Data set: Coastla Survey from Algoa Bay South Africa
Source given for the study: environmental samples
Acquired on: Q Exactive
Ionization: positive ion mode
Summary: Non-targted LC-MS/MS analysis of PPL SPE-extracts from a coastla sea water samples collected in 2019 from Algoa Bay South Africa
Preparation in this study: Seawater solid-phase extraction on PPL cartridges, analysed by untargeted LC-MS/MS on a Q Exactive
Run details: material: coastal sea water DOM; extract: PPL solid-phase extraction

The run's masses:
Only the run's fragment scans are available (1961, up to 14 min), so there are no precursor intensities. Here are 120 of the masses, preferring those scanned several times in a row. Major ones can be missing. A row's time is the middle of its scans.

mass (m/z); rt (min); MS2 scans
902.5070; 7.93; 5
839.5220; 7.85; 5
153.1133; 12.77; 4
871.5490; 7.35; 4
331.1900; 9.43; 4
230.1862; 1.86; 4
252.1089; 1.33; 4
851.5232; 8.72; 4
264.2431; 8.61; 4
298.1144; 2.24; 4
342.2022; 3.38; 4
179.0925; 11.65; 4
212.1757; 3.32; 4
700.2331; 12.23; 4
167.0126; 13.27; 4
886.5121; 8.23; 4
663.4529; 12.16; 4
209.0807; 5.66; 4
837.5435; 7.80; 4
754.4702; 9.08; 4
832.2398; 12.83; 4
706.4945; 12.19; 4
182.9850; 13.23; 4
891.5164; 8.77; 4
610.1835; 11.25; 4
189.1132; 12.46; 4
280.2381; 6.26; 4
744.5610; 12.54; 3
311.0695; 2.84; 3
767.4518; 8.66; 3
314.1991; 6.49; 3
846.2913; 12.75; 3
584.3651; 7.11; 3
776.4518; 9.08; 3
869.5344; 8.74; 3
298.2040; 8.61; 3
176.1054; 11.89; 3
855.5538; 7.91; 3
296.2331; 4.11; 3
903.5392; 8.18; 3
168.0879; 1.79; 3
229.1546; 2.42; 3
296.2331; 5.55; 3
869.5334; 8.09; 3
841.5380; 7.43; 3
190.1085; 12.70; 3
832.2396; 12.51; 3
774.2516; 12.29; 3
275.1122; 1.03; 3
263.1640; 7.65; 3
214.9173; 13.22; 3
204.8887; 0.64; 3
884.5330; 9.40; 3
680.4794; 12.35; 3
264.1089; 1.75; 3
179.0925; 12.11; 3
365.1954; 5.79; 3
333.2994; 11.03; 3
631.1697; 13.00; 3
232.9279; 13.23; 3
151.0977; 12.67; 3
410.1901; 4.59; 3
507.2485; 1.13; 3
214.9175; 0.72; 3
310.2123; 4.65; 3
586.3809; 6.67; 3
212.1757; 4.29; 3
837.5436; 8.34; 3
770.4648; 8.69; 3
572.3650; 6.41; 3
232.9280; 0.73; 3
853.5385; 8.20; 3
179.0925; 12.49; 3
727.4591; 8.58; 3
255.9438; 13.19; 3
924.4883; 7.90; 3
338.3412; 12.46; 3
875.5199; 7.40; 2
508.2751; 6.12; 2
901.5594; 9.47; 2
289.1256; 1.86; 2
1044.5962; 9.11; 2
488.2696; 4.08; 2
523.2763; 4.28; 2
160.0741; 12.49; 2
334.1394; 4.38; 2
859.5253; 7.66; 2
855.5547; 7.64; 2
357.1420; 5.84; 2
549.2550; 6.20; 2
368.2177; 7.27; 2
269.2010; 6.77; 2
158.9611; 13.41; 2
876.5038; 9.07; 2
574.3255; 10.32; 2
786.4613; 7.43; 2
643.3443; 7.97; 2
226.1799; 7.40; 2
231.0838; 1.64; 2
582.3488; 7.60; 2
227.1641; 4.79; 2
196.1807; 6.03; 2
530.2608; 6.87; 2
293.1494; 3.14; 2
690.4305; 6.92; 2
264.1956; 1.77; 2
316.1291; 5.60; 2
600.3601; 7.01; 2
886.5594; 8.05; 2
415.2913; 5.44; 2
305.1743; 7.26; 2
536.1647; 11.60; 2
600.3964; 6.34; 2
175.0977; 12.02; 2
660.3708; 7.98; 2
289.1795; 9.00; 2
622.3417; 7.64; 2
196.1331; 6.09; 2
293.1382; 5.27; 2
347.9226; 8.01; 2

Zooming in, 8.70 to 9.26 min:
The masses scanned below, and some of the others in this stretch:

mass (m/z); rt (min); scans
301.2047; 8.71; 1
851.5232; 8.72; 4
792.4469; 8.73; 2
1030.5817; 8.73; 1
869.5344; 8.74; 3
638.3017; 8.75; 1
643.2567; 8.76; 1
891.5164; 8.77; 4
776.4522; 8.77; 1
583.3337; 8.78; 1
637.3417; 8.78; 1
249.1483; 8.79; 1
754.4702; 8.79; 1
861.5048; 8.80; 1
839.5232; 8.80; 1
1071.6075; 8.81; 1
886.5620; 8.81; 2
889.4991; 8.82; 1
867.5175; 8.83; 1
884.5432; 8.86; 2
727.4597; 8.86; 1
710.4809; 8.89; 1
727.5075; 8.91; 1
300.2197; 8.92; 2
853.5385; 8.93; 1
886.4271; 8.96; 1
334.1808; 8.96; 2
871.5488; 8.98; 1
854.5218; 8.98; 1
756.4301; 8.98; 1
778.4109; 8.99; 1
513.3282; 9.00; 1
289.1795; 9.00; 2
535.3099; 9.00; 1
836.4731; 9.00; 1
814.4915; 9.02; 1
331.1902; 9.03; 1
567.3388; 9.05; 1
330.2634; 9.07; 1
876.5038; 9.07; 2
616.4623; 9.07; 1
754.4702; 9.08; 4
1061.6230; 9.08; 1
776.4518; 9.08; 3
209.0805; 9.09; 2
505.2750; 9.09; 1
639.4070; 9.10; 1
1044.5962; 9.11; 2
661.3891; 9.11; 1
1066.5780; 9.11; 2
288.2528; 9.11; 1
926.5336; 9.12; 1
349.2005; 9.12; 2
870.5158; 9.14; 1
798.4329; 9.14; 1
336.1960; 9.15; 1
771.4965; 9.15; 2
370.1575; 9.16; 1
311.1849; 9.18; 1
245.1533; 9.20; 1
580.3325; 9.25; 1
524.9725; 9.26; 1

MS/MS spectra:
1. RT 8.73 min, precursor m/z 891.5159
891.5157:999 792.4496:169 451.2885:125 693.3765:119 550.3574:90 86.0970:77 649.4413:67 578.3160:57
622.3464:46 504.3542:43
Small ions: 86.0970 C5H12N+. Often a marker: 86.0970 (leucine or isoleucine immonium); isomers are possible. Formula: undetermined. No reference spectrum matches.

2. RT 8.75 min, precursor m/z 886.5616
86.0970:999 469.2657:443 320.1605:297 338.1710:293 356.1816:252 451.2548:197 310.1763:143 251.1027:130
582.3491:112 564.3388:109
Small ions: 86.0970 C5H12N+. Often a marker: 86.0970 (leucine or isoleucine immonium); isomers are possible. Formula: undetermined. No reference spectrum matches.

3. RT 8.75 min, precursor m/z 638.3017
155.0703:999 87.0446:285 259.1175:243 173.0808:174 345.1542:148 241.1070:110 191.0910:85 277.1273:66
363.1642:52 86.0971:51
[M+NH4]+ of C28H44O15, probably CC(O)CC(=O)OC(C)CC(=O)OC(C)CC(=O)OC(C)CC(=O)OC(C)CC(=O)OC(C)CC(=O)OC(C)CC(=O)O. Likely class: Carboxylic acids and derivatives.
Possible structures for C28H44O15 [M+NH4]+ (probability):
- CC(O)CC(=O)OC(C)CC(=O)OC(C)CC(=O)OC(C)CC(=O)OC(C)CC(=O)OC(C)CC(=O)OC(C)CC(=O)O (75%)
- not listed (25%)
Assigned peaks:
- 87.0446 C4H7O2+
- 155.0703 C8H11O3+
- 173.0808 C8H13O4+
- 191.0910 C8H15O5+
- 241.1070 C12H17O5+
- 259.1175 C12H19O6+
- 345.1542 C16H25O8+

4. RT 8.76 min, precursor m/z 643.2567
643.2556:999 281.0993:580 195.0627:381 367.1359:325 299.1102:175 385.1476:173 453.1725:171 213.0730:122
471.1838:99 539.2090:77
Appears at about the same time as scan 3, and together they fit one molecule, C28H44O15, as [M+NH4]+ there and [M+Na]+ here. [M+Na]+ of C28H44O15, probably CC(O)CC(=O)OC(C)CC(=O)OC(C)CC(=O)OC(C)CC(=O)OC(C)CC(=O)OC(C)CC(=O)OC(C)CC(=O)O. Likely class: Carboxylic acids and derivatives.
Possible structures for C28H44O15 [M+Na]+ (probability):
- CC(O)CC(=O)OC(C)CC(=O)OC(C)CC(=O)OC(C)CC(=O)OC(C)CC(=O)OC(C)CC(=O)OC(C)CC(=O)O (79%)
- not listed (21%)
Assigned peaks:
- 195.0627 C8H12NaO4+
- 213.0730 C8H14NaO5+
- 281.0993 C12H18NaO6+
- 299.1102 C12H20NaO7+
- 367.1359 C16H24NaO8+
- 385.1476 C16H26NaO9+
- 453.1725 C20H30NaO10+ loss of C8H14O5
- 471.1838 C20H32NaO11+ loss of C8H12O4
- 643.2556 C28H44NaO15+ precursor

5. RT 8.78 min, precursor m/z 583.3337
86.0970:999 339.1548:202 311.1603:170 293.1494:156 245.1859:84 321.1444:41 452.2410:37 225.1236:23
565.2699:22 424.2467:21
Small ions: 86.0970 C5H12N+. Often a marker: 86.0970 (leucine or isoleucine immonium); isomers are possible. Formula candidates: C28H47N4O9+, score 0.19. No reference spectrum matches.

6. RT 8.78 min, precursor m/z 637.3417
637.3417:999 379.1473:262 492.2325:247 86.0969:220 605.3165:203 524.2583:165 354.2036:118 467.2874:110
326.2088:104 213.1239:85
Losses from the precursor: CH4O to 605.3165. Small ions: 86.0969 C5H12N+. Often a marker: 86.0969 (leucine or isoleucine immonium); isomers are possible. Formula: undetermined. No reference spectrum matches.

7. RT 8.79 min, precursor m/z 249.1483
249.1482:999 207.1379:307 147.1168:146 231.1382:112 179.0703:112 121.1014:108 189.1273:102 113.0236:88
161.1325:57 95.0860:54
Composition C15H21O3+; not identified further.
Assigned peaks:
- 95.0860 C7H11+ loss of C8H10O3
- 113.0236 C5H5O3+ loss of C10H16
- 121.1014 C9H13+ loss of C6H8O3
- 147.1168 C11H15+ loss of C4H6O3
- 161.1325 C12H17+ loss of C3H4O3
- 179.0703 C10H11O3+ loss of C5H10
- 189.1273 C13H17O+ loss of C2H4O2
- 207.1379 C13H19O2+ loss of C2H2O
- 231.1382 C15H19O2+ loss of H2O
- 249.1482 C15H21O3+ precursor

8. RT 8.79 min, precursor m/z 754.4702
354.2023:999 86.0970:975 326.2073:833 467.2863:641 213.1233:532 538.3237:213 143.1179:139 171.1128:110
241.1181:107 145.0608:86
Small ions: 145.0608 C5H9N2O3+, 143.1179 C7H15N2O+, 86.0970 C5H12N+. Often a marker: 86.0970 (leucine or isoleucine immonium); isomers are possible. Formula: undetermined. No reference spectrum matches.

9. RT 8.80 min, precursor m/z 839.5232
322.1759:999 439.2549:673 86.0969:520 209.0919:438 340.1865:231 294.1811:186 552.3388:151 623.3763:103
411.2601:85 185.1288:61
Small ions: 86.0969 C5H12N+. Often a marker: 86.0969 (leucine or isoleucine immonium); isomers are possible. Formula: undetermined. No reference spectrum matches.

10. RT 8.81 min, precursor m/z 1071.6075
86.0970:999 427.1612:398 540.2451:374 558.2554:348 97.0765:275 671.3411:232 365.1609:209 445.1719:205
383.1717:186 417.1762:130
Small ions: 97.0765 C5H9N2+, 86.0970 C5H12N+. Often a marker: 86.0970 (leucine or isoleucine immonium); isomers are possible. Formula: undetermined. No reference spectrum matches.

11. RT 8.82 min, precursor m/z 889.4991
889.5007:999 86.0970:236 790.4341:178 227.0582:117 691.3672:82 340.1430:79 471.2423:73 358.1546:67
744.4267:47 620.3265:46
Small ions: 86.0970 C5H12N+. Often a marker: 86.0970 (leucine or isoleucine immonium); isomers are possible. Formula: undetermined. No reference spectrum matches.

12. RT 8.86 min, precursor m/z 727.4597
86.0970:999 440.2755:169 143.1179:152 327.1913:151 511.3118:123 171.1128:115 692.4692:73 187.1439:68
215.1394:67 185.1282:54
Small ions: 143.1179 C7H15N2O+, 86.0970 C5H12N+. Often a marker: 86.0970 (leucine or isoleucine immonium); isomers are possible. Formula: undetermined. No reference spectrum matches.

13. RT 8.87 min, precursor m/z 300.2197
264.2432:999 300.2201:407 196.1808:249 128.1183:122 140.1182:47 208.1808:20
Losses from the precursor: HCl to 264.2432. Small ions: 128.1183 C6H14N3+. Formula candidates: C16H31ClN3+, score 0.09. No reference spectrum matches.

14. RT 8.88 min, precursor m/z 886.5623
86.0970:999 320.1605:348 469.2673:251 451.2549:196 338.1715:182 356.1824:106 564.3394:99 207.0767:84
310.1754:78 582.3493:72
Small ions: 86.0970 C5H12N+. Often a marker: 86.0970 (leucine or isoleucine immonium); isomers are possible. Formula: undetermined. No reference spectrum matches.

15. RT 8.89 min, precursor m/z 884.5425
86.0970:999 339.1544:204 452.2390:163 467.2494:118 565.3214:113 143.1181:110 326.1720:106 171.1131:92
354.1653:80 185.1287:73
Small ions: 171.1131 C8H15N2O2+, 143.1181 C7H15N2O+, 86.0970 C5H12N+. Often a marker: 86.0970 (leucine or isoleucine immonium); isomers are possible. Formula: undetermined. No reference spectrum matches.

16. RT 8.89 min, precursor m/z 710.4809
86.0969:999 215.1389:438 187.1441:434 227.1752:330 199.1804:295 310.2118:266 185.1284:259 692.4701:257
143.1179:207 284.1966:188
C35H64N7O8+; most likely C35H63N7O8 as [M+H]+. No structure assigned. Likely class: Carboxylic acids and derivatives.
Assigned peaks:
- 86.0969 C5H12N+
- 143.1179 C7H15N2O+
- 185.1284 C9H17N2O2+
- 187.1441 C9H19N2O2+
- 199.1804 C11H23N2O+
- 215.1389 C10H19N2O3+
- 227.1752 C12H23N2O2+
- 310.2118 C14H26N6O2+•
- 692.4701 C35H62N7O7+ loss of H2O

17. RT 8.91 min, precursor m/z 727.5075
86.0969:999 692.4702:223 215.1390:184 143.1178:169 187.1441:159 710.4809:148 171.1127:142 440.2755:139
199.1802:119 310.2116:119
Appears at about the same time as scan 16, and together they fit one molecule, C35H63N7O8, as [M+H]+ there and [M+NH4]+ here. The ion is then C35H67N8O8+.
Assigned peaks:
- 86.0969 C5H12N+
- 143.1178 C7H15N2O+
- 171.1127 C8H15N2O2+
- 187.1441 C9H19N2O2+
- 199.1802 C11H23N2O+
- 215.1390 C10H19N2O3+
- 692.4702 C35H62N7O7+ loss of H2O + NH3
- 710.4809 C35H64N7O8+ loss of NH3

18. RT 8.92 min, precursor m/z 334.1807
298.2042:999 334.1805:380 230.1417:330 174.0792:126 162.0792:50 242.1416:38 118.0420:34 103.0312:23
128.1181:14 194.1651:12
C17H25ClN5+; most likely C17H24ClN5 as [M+H]+. No structure assigned.
Assigned peaks:
- 162.0792 C6H13ClN3+ loss of C11H12N2
- 174.0792 C7H13ClN3+ loss of C10H12N2
- 230.1417 C11H21ClN3+ loss of C6H4N2
- 298.2042 C17H24N5+ loss of HCl
- 334.1805 C17H25ClN5+ precursor

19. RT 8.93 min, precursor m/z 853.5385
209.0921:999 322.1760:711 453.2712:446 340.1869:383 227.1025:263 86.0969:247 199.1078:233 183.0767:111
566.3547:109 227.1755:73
Small ions: 86.0969 C5H12N+. Often a marker: 86.0969 (leucine or isoleucine immonium); isomers are possible. Formula: undetermined. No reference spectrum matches.

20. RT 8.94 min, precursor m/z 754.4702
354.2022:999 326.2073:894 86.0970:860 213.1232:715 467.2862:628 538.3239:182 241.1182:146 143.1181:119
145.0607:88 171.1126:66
Small ions: 145.0607 C5H9N2O3+, 143.1181 C7H15N2O+, 86.0970 C5H12N+. Often a marker: 86.0970 (leucine or isoleucine immonium); isomers are possible. Formula: undetermined. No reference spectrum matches.

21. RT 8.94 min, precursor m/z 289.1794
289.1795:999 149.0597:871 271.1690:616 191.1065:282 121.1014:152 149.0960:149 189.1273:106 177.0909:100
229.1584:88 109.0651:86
Composition C18H25O3+; not identified further.
Assigned peaks:
- 109.0651 C7H9O+ loss of C11H16O2
- 121.1014 C9H13+ loss of C9H12O3
- 149.0597 C9H9O2+ loss of C9H16O
- 149.0960 C10H13O+ loss of C8H12O2
- 177.0909 C11H13O2+ loss of C7H12O
- 189.1273 C13H17O+ loss of C5H8O2
- 191.1065 C12H15O2+ loss of C6H10O
- 229.1584 C16H21O+ loss of C2H4O2
- 271.1690 C18H23O2+ loss of H2O
- 289.1795 C18H25O3+ precursor

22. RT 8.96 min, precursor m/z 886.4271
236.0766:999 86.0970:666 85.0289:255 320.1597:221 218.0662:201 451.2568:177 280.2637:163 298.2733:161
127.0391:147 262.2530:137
Small ions: 127.0391 C6H7O3+, 86.0970 C5H12N+, 85.0289 C4H5O2+. Often a marker: 86.0970 (leucine or isoleucine immonium); isomers are possible. Formula: undetermined. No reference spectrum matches.

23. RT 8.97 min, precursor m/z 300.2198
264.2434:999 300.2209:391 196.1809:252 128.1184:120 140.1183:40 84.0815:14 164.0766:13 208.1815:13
Losses from the precursor: HCl to 264.2434. Small ions: 128.1184 C6H14N3+. Formula candidates: C16H31ClN3+, score 0.12. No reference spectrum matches.

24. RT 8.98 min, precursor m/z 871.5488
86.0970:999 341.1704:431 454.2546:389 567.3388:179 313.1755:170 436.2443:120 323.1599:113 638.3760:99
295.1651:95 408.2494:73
Small ions: 86.0970 C5H12N+. Often a marker: 86.0970 (leucine or isoleucine immonium); isomers are possible. Formula: undetermined. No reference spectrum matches.

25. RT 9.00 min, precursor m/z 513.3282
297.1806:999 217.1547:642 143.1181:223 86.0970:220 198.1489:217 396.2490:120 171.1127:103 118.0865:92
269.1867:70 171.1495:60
Small ions: 171.1495 C9H19N2O+, 143.1181 C7H15N2O+, 118.0865 C5H12NO2+, 86.0970 C5H12N+. Often a marker: 86.0970 (leucine or isoleucine immonium); isomers are possible. Formula candidates: C25H45N4O7+, score 0.21. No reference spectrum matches.

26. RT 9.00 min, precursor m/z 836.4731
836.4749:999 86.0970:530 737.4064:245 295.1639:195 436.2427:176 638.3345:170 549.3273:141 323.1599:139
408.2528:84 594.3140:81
Small ions: 86.0970 C5H12N+. Often a marker: 86.0970 (leucine or isoleucine immonium); isomers are possible. Formula: undetermined. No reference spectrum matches.

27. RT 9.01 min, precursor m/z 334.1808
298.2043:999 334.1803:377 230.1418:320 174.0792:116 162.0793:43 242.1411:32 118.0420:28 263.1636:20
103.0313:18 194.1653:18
C17H25ClN5+; most likely C17H24ClN5 as [M+H]+. No structure assigned.
Assigned peaks:
- 162.0793 C6H13ClN3+ loss of C11H12N2
- 174.0792 C7H13ClN3+ loss of C10H12N2
- 230.1418 C11H21ClN3+ loss of C6H4N2
- 298.2043 C17H24N5+ loss of HCl
- 334.1803 C17H25ClN5+ precursor

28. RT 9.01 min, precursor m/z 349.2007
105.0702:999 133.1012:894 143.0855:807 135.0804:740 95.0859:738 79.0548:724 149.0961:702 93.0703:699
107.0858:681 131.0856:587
C20H29O5+; most likely C20H28O5 as [M+H]+. No structure assigned.
Assigned peaks:
- 79.0548 C6H7+
- 93.0703 C7H9+
- 95.0859 C7H11+
- 105.0702 C8H9+
- 107.0858 C8H11+
- 131.0856 C10H11+
- 133.1012 C10H13+
- 135.0804 C9H11O+
- 143.0855 C11H11+
- 149.0961 C10H13O+

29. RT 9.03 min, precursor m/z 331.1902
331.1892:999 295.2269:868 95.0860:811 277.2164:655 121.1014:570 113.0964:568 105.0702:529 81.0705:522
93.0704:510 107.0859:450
Small ions: 121.1014 C9H13+, 113.0964 C7H13O+, 107.0859 C8H11+, 105.0702 C8H9+, 95.0860 C7H11+, 93.0704 C7H9+, 81.0705 C6H9+. Formula: undetermined. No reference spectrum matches.

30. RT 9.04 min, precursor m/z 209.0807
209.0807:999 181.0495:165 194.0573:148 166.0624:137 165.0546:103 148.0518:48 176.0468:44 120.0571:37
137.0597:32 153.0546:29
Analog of 7,8-Dimethoxycoumarin (COc1ccc2ccc(=O)oc2c1OC); mass difference +2.0157, +H2. Likely C11H12O4, observed as [M+H]+. Treat the relationship as a lead only.
Assigned peaks:
- 120.0571 C8H8O+•
- 137.0597 C8H9O2+ loss of C3H4O2
- 148.0518 C9H8O2+•
- 165.0546 C9H9O3+ loss of C2H4O
- 166.0624 C9H10O3+•
- 176.0468 C10H8O3+•
- 194.0573 C10H10O4+•
- 209.0807 C11H13O4+ precursor

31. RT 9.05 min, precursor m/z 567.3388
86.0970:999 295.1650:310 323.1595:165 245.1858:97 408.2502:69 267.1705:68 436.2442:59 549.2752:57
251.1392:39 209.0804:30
Small ions: 86.0970 C5H12N+. Often a marker: 86.0970 (leucine or isoleucine immonium); isomers are possible. Formula candidates: C28H47N4O8+, score 0.16. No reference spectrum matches.

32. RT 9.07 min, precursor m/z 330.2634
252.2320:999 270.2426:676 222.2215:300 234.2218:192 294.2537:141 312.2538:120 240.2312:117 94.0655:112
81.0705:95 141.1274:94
C18H36NO4+; most likely C18H35NO4 as [M+H]+. No structure assigned.
Assigned peaks:
- 81.0705 C6H9+
- 94.0655 C6H8N+
- 141.1274 C9H17O+ loss of C9H19NO3
- 222.2215 C15H28N+ loss of C3H8O4
- 234.2218 C16H28N+
- 252.2320 C16H30NO+ loss of C2H6O3
- 270.2426 C16H32NO2+ loss of C2H4O2
- 312.2538 C18H34NO3+ loss of H2O

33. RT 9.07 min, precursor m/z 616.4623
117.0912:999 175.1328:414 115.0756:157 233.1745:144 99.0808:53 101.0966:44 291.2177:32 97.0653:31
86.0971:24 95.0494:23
PPG (10), CC(O)COC(C)COC(C)COC(C)COC(C)COC(C)COC(C)COC(C)COC(C)COC(C)CO or a close isomer (C30H62O11, [M+NH4]+). Likely class: Organooxygen compounds.
Possible structures for C30H62O11 [M+NH4]+ (probability):
- PPG (10), CC(O)COC(C)COC(C)COC(C)COC(C)COC(C)COC(C)COC(C)COC(C)COC(C)CO (48%)
- CC(O)COC(C)COC(C)COC(C)COC(C)COCC(C)OCC(C)OCC(C)OCC(C)OCC(C)O (10%)
- not listed (42%)
Assigned peaks:
- 99.0808 C6H11O+
- 101.0966 C6H13O+
- 115.0756 C6H11O2+
- 117.0912 C6H13O2+
- 175.1328 C9H19O3+
- 233.1745 C12H25O4+

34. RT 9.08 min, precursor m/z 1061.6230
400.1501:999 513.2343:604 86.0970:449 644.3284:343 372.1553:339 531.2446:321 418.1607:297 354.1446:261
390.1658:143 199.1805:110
Small ions: 86.0970 C5H12N+. Often a marker: 86.0970 (leucine or isoleucine immonium); isomers are possible. Formula: undetermined. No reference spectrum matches.

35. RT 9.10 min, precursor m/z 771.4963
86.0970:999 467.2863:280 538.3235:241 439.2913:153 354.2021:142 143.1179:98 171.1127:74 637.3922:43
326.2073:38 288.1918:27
Small ions: 143.1179 C7H15N2O+, 86.0970 C5H12N+. Often a marker: 86.0970 (leucine or isoleucine immonium); isomers are possible. Formula: undetermined. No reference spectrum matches.

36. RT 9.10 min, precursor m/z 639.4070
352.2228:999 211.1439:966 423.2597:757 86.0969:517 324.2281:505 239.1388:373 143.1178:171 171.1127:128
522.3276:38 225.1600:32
Small ions: 143.1178 C7H15N2O+, 86.0969 C5H12N+. Often a marker: 86.0969 (leucine or isoleucine immonium); isomers are possible. Formula candidates: C31H55N6O8+, score 0.11. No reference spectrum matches.

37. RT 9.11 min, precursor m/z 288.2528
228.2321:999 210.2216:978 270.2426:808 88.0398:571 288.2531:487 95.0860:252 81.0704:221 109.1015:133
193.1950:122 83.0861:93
C16H34NO3+; most likely C16H33NO3 as [M+H]+. No structure assigned.
Assigned peaks:
- 81.0704 C6H9+
- 83.0861 C6H11+
- 88.0398 C3H6NO2+
- 95.0860 C7H11+
- 109.1015 C8H13+
- 193.1950 C14H25+
- 210.2216 C14H28N+ loss of C2H6O3
- 228.2321 C14H30NO+ loss of C2H4O2
- 270.2426 C16H32NO2+ loss of H2O
- 288.2531 C16H34NO3+ precursor

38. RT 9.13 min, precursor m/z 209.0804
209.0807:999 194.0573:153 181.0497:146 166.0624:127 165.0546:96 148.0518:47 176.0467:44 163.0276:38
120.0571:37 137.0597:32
Composition C11H13O4+; not identified further.
Assigned peaks:
- 120.0571 C8H8O+•
- 137.0597 C8H9O2+ loss of C3H4O2
- 148.0518 C9H8O2+•
- 165.0546 C9H9O3+ loss of C2H4O
- 166.0624 C9H10O3+•
- 176.0467 C10H8O3+•
- 181.0497 C9H9O4+ loss of C2H4
- 194.0573 C10H10O4+•
- 209.0807 C11H13O4+ precursor

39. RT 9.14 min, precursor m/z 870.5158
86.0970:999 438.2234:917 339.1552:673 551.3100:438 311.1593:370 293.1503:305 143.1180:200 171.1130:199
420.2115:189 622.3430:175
Small ions: 171.1130 C8H15N2O2+, 143.1180 C7H15N2O+, 86.0970 C5H12N+. Often a marker: 86.0970 (leucine or isoleucine immonium); isomers are possible. Formula: undetermined. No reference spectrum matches.

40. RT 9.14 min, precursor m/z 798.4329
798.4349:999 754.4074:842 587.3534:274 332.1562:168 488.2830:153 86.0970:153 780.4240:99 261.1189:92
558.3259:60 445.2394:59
Losses from the precursor: H2O to 780.4240. Small ions: 86.0970 C5H12N+. Often a marker: 86.0970 (leucine or isoleucine immonium); isomers are possible. Formula: undetermined. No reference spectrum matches.

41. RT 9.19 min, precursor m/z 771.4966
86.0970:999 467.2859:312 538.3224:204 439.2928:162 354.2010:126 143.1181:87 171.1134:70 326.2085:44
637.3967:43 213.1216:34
Small ions: 171.1134 C8H15N2O2+, 143.1181 C7H15N2O+, 86.0970 C5H12N+. Often a marker: 86.0970 (leucine or isoleucine immonium); isomers are possible. Formula: undetermined. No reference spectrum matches.

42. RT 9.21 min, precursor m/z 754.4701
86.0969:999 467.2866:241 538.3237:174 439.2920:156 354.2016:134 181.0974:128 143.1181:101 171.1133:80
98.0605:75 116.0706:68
Small ions: 171.1133 C8H15N2O2+, 143.1181 C7H15N2O+, 116.0706 C5H10NO2+, 98.0605 C5H8NO+, 86.0969 C5H12N+. Often a marker: 86.0969 (leucine or isoleucine immonium); isomers are possible. Formula: undetermined. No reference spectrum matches.

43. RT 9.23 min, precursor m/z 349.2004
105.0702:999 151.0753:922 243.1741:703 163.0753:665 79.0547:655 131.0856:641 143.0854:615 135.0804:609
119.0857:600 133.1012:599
C20H29O5+; most likely C20H28O5 as [M+H]+. No structure assigned.
Assigned peaks:
- 79.0547 C6H7+
- 105.0702 C8H9+
- 119.0857 C9H11+
- 131.0856 C10H11+
- 133.1012 C10H13+
- 135.0804 C9H11O+
- 143.0854 C11H11+
- 151.0753 C9H11O2+ loss of C11H18O3
- 163.0753 C10H11O2+ loss of C10H18O3
- 243.1741 C17H23O+ loss of C3H6O4

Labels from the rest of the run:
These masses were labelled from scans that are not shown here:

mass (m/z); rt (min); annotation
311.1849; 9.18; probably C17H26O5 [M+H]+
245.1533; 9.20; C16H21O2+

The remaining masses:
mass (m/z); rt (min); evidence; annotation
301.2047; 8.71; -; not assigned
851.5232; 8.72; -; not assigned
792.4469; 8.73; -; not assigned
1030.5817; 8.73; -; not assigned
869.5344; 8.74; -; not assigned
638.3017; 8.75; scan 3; likely CC(O)CC(=O)OC(C)CC(=O)OC(C)CC(=O)OC(C)CC(=O)OC(C)CC(=O)OC(C)CC(=O)OC(C)CC(=O)O, C28H44O15 [M+NH4]+, usually a lab contaminant
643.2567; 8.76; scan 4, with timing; probably [M+Na]+ of the molecule that gives 638.3017 (C28H44O15), usually a lab contaminant
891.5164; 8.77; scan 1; not assigned
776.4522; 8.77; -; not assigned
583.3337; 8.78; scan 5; not assigned
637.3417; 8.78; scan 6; not assigned
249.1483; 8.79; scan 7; C15H21O3+
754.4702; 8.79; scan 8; not assigned
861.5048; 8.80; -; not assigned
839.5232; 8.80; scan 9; not assigned
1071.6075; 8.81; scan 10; not assigned
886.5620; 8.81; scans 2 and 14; not assigned
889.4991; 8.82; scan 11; not assigned
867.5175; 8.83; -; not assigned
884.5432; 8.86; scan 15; not assigned
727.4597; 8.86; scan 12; not assigned
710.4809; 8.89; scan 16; probably C35H63N7O8 [M+H]+
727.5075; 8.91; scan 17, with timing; probably [M+NH4]+ of the molecule that gives 710.4809 (C35H63N7O8)
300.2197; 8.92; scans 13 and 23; not assigned
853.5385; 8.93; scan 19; not assigned
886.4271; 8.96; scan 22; not assigned
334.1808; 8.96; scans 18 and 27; probably C17H24ClN5 [M+H]+
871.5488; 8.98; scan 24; not assigned
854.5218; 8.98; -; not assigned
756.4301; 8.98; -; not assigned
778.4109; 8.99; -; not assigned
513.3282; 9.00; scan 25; not assigned
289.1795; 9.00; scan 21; C18H25O3+
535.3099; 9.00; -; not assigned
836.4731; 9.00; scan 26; not assigned
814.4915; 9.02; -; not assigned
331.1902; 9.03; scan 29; not assigned
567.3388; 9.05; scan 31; not assigned
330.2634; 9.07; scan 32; probably C18H35NO4 [M+H]+
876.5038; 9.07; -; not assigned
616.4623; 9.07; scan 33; PPG (10) or an isomer, C30H62O11 [M+NH4]+, usually a lab contaminant
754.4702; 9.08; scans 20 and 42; not assigned
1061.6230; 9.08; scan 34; not assigned
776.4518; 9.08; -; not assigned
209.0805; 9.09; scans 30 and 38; probably C11H12O4 [M+H]+
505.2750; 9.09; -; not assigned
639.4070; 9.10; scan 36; not assigned
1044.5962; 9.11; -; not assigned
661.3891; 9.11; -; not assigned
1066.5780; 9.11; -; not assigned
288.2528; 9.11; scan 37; probably C16H33NO3 [M+H]+
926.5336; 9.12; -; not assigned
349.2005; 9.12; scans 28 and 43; probably C20H28O5 [M+H]+
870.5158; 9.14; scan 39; not assigned
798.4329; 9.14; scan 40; not assigned
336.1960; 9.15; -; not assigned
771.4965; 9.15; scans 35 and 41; not assigned
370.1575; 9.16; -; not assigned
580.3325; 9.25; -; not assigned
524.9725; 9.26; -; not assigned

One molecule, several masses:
- At 8.75 min, 2 masses probably come from one molecule, likely CC(O)CC(=O)OC(C)CC(=O)OC(C)CC(=O)OC(C)CC(=O)OC(C)CC(=O)OC(C)CC(=O)OC(C)CC(=O)O (C28H44O15), usually a lab contaminant: 638.3017 [M+NH4]+ and 643.2567 [M+Na]+.
- At 8.89 min, 2 masses probably come from one molecule, C35H63N7O8: 710.4809 [M+H]+ and 727.5075 [M+NH4]+.